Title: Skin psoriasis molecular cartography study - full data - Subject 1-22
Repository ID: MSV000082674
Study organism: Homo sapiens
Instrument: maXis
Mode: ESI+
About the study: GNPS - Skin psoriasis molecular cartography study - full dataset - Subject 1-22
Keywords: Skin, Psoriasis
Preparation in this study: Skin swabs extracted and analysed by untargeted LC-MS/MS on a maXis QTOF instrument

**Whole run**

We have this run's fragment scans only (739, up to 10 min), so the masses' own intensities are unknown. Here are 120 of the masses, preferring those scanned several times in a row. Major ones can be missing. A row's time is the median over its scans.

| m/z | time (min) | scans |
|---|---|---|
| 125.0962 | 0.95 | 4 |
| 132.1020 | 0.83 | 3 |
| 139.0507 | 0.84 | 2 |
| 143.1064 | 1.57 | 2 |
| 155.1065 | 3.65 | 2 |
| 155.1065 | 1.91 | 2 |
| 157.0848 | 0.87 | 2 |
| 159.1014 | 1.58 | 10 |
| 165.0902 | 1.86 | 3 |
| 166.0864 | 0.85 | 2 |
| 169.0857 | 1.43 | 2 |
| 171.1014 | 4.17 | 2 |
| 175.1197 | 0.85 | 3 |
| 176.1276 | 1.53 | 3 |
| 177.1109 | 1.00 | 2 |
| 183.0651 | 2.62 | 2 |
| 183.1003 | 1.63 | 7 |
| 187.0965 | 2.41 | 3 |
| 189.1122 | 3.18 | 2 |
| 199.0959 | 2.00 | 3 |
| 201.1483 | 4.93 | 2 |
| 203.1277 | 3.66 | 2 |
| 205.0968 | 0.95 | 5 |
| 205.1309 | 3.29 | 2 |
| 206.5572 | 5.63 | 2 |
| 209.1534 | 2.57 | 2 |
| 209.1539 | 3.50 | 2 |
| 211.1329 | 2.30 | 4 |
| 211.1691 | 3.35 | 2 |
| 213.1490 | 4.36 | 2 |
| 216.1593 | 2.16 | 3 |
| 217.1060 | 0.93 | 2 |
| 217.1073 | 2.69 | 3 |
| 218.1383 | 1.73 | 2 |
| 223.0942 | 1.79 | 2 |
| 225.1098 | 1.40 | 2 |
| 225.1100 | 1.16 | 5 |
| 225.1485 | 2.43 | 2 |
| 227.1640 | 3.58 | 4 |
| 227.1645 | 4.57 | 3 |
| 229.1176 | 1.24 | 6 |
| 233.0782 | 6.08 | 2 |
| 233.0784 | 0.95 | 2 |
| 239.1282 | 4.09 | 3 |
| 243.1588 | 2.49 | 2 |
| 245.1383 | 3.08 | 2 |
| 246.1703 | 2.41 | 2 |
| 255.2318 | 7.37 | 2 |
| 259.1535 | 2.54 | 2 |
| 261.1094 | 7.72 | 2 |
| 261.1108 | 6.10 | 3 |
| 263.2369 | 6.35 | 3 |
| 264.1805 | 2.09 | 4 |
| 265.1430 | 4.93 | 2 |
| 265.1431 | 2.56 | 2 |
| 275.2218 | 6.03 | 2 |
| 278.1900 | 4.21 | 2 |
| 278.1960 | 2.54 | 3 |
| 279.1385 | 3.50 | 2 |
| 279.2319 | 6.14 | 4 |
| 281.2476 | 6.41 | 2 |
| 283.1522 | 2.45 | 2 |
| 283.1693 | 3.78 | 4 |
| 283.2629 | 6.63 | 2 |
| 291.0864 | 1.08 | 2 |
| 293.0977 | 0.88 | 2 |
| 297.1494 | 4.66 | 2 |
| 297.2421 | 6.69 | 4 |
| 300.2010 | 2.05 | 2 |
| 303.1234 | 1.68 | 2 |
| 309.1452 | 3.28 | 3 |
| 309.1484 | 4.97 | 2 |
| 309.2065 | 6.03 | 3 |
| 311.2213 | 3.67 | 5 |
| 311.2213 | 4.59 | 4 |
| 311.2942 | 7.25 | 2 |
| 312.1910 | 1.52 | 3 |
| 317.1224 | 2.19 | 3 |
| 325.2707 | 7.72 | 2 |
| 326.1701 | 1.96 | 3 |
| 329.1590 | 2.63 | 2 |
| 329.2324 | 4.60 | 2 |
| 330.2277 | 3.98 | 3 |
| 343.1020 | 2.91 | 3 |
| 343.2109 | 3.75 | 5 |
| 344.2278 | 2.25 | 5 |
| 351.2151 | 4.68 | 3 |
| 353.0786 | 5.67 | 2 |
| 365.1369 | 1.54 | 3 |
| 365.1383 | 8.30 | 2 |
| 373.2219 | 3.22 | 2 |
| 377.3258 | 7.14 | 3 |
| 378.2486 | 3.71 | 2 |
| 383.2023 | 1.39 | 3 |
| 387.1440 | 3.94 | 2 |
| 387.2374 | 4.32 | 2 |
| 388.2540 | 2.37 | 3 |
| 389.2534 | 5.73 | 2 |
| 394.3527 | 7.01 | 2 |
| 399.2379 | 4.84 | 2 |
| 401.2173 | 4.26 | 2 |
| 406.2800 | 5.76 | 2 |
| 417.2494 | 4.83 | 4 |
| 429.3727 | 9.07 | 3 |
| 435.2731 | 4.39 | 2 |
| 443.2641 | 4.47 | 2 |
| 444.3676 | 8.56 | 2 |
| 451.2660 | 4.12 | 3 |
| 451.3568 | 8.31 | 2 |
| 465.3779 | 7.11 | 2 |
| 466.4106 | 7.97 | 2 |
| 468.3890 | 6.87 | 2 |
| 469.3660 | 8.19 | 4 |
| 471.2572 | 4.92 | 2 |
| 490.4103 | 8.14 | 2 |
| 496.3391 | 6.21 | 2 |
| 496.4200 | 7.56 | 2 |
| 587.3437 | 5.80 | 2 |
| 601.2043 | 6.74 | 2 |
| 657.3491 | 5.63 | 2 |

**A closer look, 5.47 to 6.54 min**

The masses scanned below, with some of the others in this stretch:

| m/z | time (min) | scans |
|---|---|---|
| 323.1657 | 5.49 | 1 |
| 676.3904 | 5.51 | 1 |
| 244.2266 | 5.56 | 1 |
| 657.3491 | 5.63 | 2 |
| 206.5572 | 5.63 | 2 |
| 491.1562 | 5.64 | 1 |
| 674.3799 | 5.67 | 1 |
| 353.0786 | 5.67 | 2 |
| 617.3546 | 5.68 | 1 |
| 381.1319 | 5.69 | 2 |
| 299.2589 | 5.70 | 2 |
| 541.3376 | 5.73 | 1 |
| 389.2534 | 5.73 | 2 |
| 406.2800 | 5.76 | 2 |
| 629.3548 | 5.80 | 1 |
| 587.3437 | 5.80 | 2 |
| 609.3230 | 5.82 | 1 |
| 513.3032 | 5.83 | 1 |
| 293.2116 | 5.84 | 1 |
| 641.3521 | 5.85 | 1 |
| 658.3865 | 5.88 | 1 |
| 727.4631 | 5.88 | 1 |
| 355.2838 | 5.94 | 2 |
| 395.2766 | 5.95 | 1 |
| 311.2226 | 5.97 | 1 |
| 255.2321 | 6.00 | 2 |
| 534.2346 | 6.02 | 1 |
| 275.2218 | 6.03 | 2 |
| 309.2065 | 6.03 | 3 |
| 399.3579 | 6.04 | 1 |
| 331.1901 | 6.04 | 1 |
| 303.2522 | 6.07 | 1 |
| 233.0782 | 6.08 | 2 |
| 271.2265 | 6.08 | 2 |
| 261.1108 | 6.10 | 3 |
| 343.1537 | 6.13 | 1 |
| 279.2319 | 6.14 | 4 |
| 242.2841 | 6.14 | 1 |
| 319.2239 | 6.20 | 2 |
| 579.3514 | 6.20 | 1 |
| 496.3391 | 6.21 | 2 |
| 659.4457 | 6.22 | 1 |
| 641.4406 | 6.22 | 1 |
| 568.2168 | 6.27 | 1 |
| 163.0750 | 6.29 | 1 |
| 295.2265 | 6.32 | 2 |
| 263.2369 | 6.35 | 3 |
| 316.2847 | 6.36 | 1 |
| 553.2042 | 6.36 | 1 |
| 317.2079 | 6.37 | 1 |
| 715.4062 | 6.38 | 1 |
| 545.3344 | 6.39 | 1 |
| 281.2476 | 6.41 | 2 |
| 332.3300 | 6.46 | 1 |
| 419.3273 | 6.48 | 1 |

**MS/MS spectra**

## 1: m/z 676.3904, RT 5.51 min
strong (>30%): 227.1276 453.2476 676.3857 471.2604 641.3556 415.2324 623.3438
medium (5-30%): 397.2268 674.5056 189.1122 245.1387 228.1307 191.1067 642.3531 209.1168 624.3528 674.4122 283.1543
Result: C33H58NO13+; most likely C33H54O13 as [M+NH4]+. No structure assigned.
Assigned peaks:
189.1122 C9H17O4+
191.1067 C12H15O2+
209.1168 C12H17O3+
227.1276 C12H19O4+
245.1387 C12H21O5+
283.1543 C15H23O5+
415.2324 C21H35O8+
453.2476 C24H37O8+
471.2604 C24H39O9+
623.3438 C33H51O11+ (2 H2O + NH3 lost)
624.3528 C33H52O11+•
641.3556 C33H53O12+ (H2O + NH3 lost)
676.3857 C33H58NO13+ precursor

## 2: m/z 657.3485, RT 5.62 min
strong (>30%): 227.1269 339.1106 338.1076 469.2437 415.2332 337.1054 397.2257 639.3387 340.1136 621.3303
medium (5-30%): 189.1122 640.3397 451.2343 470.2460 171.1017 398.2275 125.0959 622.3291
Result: Ion C40H47F2N2O4+; neutral C40H46F2N2O4, RDBE 18; structure open.
Assigned peaks:
125.0959 C8H13O+
171.1017 C9H15O3+
189.1122 C9H17O4+
227.1269 C12H19O4+
337.1054 C21H15F2O2+
339.1106 C22H15N2O2+
451.2343 C30H31N2O2+
469.2437 C31H31F2N2+ (C9H16O4 lost)
621.3303 C40H43F2N2O2+ (2 H2O lost)
622.3291 C40H45FNO4+ (H2FN lost)
639.3387 C40H45F2N2O3+ (H2O lost)

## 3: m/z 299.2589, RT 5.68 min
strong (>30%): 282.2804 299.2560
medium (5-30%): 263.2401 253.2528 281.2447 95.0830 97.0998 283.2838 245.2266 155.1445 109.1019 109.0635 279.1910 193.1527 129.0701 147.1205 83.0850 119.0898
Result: The ion is C18H35O3+.

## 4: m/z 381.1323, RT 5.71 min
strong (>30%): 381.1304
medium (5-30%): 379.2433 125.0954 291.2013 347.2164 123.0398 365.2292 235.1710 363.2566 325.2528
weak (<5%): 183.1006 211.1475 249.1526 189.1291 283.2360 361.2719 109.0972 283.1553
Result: Best ion formula, uncertain: C20H22NaO6+. This scan alone may not settle the call.

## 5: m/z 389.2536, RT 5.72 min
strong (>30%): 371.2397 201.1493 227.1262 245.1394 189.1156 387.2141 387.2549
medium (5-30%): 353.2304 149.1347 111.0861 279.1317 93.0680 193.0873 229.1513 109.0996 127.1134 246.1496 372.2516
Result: Precursor loses 2 H2O to 353.2304. Ranked ion formulas (unconfirmed): C20H37O7+ 0.88. The first would be C20H36O7 as [M+H]+. Under C20H37O7+: fragments: 371.2397 C20H35O6+, 353.2304 C20H33O5+, 245.1394 C12H21O5+, 227.1262 C12H19O4+, 201.1493 C11H21O3+. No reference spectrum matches.

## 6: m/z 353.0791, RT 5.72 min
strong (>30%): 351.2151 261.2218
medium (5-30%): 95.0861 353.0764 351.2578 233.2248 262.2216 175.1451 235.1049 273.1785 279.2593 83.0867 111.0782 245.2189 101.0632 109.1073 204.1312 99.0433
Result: Low-mass fragments fit 95.0861 C7H11+, 83.0867 C6H11+. No confident formula. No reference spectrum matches.

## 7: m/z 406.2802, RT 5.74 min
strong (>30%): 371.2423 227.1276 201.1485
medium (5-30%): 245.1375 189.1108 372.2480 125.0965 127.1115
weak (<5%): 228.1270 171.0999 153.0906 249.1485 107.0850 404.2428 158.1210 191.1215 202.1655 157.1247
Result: Best ion formula, uncertain: C20H40NO7+.
Assigned peaks:
125.0965 C8H13O+
127.1115 C8H15O+
189.1108 C9H17O4+
201.1485 C11H21O3+
245.1375 C12H21O5+ (C8H19NO2 lost)
371.2423 C20H35O6+ (H2O + NH3 lost)

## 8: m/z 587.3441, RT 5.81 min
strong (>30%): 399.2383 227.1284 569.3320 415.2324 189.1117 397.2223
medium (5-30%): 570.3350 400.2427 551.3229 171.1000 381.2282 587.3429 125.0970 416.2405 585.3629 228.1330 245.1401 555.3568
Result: Best ion formula, uncertain: C30H51O11+.
Assigned peaks:
125.0970 C8H13O+
189.1117 C9H17O4+
227.1284 C12H19O4+
381.2282 C21H33O6+
397.2223 C21H33O7+ (C9H18O4 lost)
399.2383 C21H35O7+ (C9H16O4 lost)
415.2324 C21H35O8+ (C9H16O3 lost)
416.2405 C21H36O8+•
551.3229 C30H47O9+ (2 H2O lost)
569.3320 C30H49O10+ (H2O lost)
587.3429 C30H51O11+ precursor

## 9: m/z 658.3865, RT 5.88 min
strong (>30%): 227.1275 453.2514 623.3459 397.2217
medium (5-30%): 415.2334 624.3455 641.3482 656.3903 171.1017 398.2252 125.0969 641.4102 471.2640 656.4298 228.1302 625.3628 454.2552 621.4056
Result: Precursor loses H2O + NH3 to 623.3459. Low-mass fragments fit 125.0969 C8H13O+. No confident formula. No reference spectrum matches.

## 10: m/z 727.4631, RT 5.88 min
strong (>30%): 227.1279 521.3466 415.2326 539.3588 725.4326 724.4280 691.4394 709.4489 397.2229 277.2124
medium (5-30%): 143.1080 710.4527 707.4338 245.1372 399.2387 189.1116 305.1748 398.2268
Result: Precursor loses H2O to 709.4489, 2 H2O to 691.4394. No confident formula. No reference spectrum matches.

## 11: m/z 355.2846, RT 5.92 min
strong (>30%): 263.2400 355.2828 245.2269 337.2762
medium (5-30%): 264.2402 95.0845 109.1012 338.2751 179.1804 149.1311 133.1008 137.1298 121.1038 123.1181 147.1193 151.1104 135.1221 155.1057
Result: The ion is C21H39O4+.

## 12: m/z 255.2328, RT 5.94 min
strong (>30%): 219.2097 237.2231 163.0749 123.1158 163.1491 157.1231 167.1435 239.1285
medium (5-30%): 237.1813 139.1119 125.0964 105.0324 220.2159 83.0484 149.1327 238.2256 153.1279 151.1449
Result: The ion is C16H31O2+.

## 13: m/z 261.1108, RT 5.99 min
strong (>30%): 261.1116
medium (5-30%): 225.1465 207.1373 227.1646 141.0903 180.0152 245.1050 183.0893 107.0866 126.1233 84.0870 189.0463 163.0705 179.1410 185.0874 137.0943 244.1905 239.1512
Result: Best ion formula, uncertain: C13H18NaO4+. This ion alone may not settle the call.

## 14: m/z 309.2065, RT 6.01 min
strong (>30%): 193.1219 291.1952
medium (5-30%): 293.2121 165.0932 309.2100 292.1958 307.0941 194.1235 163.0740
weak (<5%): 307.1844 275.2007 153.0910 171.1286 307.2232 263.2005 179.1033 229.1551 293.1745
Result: Tentatively the lipid FA 18:4;O2 (C18H28O4, [M+H]+).
Assigned peaks:
153.0910 C9H13O2+ (C9H16O2 lost)
163.0740 C10H11O2+ (C8H18O2 lost)
193.1219 C12H17O2+ (C6H12O2 lost)
291.1952 C18H27O3+ (H2O lost)

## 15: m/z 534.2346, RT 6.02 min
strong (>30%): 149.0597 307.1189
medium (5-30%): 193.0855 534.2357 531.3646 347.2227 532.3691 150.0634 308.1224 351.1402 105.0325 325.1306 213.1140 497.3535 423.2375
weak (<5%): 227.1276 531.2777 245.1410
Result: C27H36NO10+; most likely C27H32O10 as [M+NH4]+. No structure assigned. Class: Benzene and substituted derivatives.
Possible structures for C27H32O10 [M+NH4]+ (probability):
0.20 O=C(CCCC(=O)OCCOCCOC(=O)c1ccccc1)OCCOCCOC(=O)c1ccccc1 (in silico)
0.80 something else
Assigned peaks:
105.0325 C7H5O+
149.0597 C9H9O2+
193.0855 C11H13O3+
227.1276 C12H19O4+
307.1189 C16H19O6+
347.2227 C21H31O4+ (C6H5NO6 lost)
534.2357 C27H36NO10+ precursor

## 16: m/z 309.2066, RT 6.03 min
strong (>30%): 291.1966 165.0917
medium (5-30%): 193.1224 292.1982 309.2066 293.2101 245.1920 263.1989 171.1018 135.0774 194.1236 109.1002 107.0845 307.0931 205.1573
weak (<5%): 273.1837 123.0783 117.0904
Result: Tentatively the lipid FA 18:4;O2 (C18H28O4, [M+H]+).
Assigned peaks:
107.0845 C8H11+
109.1002 C8H13+
165.0917 C10H13O2+ (C8H16O2 lost)
171.1018 C9H15O3+ (C9H14O lost)
193.1224 C12H17O2+ (C6H12O2 lost)
205.1573 C14H21O+ (C4H8O3 lost)
263.1989 C17H27O2+ (CH2O2 lost)
273.1837 C18H25O2+ (2 H2O lost)
291.1966 C18H27O3+ (H2O lost)
309.2066 C18H29O4+ precursor

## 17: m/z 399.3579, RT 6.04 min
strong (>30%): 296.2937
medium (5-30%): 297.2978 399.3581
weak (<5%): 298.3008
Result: C23H47N2O3+; most likely C23H46N2O3 as [M+H]+. No structure assigned. Class: Carboxylic acids and derivatives.
Possible structures for C23H46N2O3 [M+H]+ (probability):
0.62 pendecamaine, CCCCCCCCCCCCCCCC(=O)NCCC[N+](C)(C)CC(=O)[O-]
0.38 something else
Assigned peaks:
296.2937 C19H38NO+ (C4H9NO2 lost)
399.3581 C23H47N2O3+ precursor

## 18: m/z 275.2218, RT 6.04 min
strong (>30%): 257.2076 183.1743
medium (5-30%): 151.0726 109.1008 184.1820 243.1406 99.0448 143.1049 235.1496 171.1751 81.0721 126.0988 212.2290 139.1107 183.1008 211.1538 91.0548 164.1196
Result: The ion is C15H31O4+.

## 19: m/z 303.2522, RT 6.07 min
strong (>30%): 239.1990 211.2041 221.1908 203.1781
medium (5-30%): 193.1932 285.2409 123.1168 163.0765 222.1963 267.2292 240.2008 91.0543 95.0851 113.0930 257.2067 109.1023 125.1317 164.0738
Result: C17H35O4+; most likely C17H34O4 as [M+H]+. No structure assigned.
Assigned peaks:
91.0543 C7H7+
95.0851 C7H11+
109.1023 C8H13+
123.1168 C9H15+
125.1317 C9H17+ (C8H18O4 lost)
203.1781 C15H23+
211.2041 C14H27O+ (C3H8O3 lost)
221.1908 C15H25O+
239.1990 C15H27O2+
285.2409 C17H33O3+ (H2O lost)

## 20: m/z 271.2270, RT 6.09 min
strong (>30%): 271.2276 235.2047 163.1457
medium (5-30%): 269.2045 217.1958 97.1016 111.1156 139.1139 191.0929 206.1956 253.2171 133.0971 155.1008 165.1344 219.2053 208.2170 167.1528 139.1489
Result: The ion is C16H31O3+.

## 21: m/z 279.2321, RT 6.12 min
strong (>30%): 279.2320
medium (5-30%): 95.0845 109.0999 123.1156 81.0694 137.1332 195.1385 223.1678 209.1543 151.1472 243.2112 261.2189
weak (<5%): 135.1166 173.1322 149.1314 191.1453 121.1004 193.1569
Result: Likely the lipid FA 18:3 (C18H30O2, [M+H]+).
Assigned peaks:
81.0694 C6H9+ (C12H22O2 lost)
95.0845 C7H11+ (C11H20O2 lost)
109.0999 C8H13+ (C10H18O2 lost)
121.1004 C9H13+ (C9H18O2 lost)
123.1156 C9H15+ (C9H16O2 lost)
135.1166 C10H15+ (C8H16O2 lost)
137.1332 C10H17+ (C8H14O2 lost)
149.1314 C11H17+ (C7H14O2 lost)
151.1472 C11H19+ (C7H12O2 lost)
195.1385 C12H19O2+ (C6H12 lost)
209.1543 C13H21O2+ (C5H10 lost)
223.1678 C14H23O2+ (C4H8 lost)
243.2112 C18H27+ (2 H2O lost)
279.2320 C18H31O2+ precursor

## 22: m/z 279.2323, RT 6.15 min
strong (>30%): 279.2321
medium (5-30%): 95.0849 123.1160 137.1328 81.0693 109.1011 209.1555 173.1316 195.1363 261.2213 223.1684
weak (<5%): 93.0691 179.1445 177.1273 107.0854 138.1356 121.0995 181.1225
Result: Likely the lipid FA 18:3 (C18H30O2, [M+H]+).
Assigned peaks:
81.0693 C6H9+ (C12H22O2 lost)
93.0691 C7H9+ (C11H22O2 lost)
95.0849 C7H11+ (C11H20O2 lost)
107.0854 C8H11+ (C10H20O2 lost)
109.1011 C8H13+ (C10H18O2 lost)
123.1160 C9H15+ (C9H16O2 lost)
137.1328 C10H17+ (C8H14O2 lost)
177.1273 C12H17O+ (C6H14O lost)
181.1225 C11H17O2+ (C7H14 lost)
195.1363 C12H19O2+ (C6H12 lost)
223.1684 C14H23O2+ (C4H8 lost)
261.2213 C18H29O+ (H2O lost)
279.2321 C18H31O2+ precursor

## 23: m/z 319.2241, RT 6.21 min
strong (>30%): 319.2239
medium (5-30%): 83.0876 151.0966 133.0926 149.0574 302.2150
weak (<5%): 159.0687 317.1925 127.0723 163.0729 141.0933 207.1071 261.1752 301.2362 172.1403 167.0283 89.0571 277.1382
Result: Best ion formula, uncertain: C15H31N2O5+. This spectrum alone may not be enough to confirm it.

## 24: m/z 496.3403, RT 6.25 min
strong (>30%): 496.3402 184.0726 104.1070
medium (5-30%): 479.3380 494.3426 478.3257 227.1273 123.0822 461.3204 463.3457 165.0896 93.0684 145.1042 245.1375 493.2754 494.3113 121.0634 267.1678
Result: Lipid: LPC 16:0 (C24H50NO7P, [M+H]+).
Assigned peaks:
104.1070 C5H14NO+
165.0896 C10H13O2+
184.0726 C5H15NO4P+
227.1273 C12H19O4+
478.3257 C24H49NO6P+ (H2O lost)
496.3402 C24H51NO7P+ precursor

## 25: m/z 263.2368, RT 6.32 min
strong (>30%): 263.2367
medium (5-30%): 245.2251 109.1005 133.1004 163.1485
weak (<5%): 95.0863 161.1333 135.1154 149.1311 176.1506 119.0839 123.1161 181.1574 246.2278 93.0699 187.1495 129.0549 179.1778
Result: The ion is C18H31O+.
Assigned peaks:
93.0699 C7H9+ (C11H22O lost)
95.0863 C7H11+ (C11H20O lost)
109.1005 C8H13+ (C10H18O lost)
123.1161 C9H15+ (C9H16O lost)
133.1004 C10H13+ (C8H18O lost)
149.1311 C11H17+ (C7H14O lost)
161.1333 C12H17+ (C6H14O lost)
163.1485 C12H19+ (C6H12O lost)
181.1574 C12H21O+ (C6H10 lost)
245.2251 C18H29+ (H2O lost)
263.2367 C18H31O+ precursor

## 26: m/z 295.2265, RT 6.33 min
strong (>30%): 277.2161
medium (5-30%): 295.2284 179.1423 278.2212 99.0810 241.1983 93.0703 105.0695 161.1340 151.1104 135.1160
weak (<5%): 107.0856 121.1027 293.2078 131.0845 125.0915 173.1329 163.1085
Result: C18H31O3+; most likely C18H30O3 as [M+H]+. No structure assigned.
Assigned peaks:
93.0703 C7H9+
99.0810 C6H11O+ (C12H20O2 lost)
105.0695 C8H9+ (C10H22O3 lost)
107.0856 C8H11+ (C10H20O3 lost)
131.0845 C10H11+
135.1160 C10H15+ (C8H16O3 lost)
151.1104 C10H15O+ (C8H16O2 lost)
179.1423 C12H19O+ (C6H12O2 lost)
277.2161 C18H29O2+ (H2O lost)
295.2284 C18H31O3+ precursor

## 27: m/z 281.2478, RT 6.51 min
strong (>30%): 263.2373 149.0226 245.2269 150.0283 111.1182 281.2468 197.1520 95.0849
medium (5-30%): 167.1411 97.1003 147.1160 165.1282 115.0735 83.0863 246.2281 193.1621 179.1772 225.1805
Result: The ion is C18H33O2+. Class: Fatty Acyls.
Assigned peaks:
83.0863 C6H11+ (C12H22O2 lost)
95.0849 C7H11+ (C11H22O2 lost)
97.1003 C7H13+ (C11H20O2 lost)
147.1160 C11H15+
165.1282 C11H17O+ (C7H16O lost)
197.1520 C12H21O2+ (C6H12 lost)
245.2269 C18H29+ (2 H2O lost)
263.2373 C18H31O+ (H2O lost)
281.2468 C18H33O2+ precursor

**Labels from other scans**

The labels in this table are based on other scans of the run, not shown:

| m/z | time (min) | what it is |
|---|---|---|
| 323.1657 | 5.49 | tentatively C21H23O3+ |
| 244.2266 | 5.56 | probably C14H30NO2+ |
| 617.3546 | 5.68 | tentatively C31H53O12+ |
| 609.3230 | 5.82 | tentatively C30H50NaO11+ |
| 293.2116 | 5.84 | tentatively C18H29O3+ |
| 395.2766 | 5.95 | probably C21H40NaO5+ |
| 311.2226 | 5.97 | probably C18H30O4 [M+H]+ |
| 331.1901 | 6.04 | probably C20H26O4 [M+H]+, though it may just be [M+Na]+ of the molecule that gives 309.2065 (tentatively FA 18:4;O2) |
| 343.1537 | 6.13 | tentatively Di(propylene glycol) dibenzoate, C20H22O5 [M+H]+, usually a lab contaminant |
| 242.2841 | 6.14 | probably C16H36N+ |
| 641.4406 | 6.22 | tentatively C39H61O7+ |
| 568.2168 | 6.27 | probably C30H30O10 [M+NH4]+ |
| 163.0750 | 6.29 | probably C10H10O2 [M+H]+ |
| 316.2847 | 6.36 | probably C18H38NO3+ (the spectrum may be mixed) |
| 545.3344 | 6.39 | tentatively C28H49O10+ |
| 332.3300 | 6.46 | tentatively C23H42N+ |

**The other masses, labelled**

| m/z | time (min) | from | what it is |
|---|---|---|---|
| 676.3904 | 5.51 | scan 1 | probably C33H54O13 [M+NH4]+ |
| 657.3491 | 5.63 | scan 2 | C40H47F2N2O4+ |
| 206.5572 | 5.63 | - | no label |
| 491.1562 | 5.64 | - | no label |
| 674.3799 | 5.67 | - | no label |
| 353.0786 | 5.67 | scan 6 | no label |
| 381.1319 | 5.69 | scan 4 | tentatively C20H22NaO6+ |
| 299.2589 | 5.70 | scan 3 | probably C18H35O3+ |
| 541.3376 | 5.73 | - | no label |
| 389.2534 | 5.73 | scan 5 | no label |
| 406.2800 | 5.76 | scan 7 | tentatively C20H40NO7+ |
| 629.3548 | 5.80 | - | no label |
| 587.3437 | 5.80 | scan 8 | tentatively C30H51O11+ |
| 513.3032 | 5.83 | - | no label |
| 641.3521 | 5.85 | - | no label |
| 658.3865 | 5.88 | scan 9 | no label |
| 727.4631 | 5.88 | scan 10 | no label |
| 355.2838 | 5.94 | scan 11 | probably C21H39O4+ |
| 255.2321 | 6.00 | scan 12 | probably C16H31O2+ |
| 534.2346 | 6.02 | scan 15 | probably C27H32O10 [M+NH4]+ |
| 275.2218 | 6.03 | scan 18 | probably C15H31O4+ |
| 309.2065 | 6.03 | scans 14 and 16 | tentatively FA 18:4;O2, C18H28O4 [M+H]+ |
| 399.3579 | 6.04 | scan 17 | probably C23H46N2O3 [M+H]+ |
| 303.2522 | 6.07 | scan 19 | probably C17H34O4 [M+H]+ |
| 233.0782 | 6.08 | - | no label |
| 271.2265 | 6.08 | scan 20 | probably C16H31O3+ |
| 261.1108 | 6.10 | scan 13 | tentatively C13H18NaO4+ |
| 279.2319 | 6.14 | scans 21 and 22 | likely FA 18:3, C18H30O2 [M+H]+ |
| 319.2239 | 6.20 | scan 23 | tentatively C15H31N2O5+ |
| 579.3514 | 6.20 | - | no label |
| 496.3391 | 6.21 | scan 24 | LPC 16:0, C24H50NO7P [M+H]+ |
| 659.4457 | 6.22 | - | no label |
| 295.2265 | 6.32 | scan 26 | probably C18H30O3 [M+H]+ |
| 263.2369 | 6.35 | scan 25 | C18H31O+ |
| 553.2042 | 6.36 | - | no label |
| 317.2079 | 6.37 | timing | probably [M+Na]+ of the molecule that gives 295.2265 (C18H30O3) |
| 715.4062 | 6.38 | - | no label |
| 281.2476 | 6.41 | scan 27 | C18H33O2+ |
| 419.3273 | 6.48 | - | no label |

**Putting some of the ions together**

- At 6.32 min, 2 masses probably come from one molecule, C18H30O3: 295.2265 [M+H]+ and 317.2079 [M+Na]+.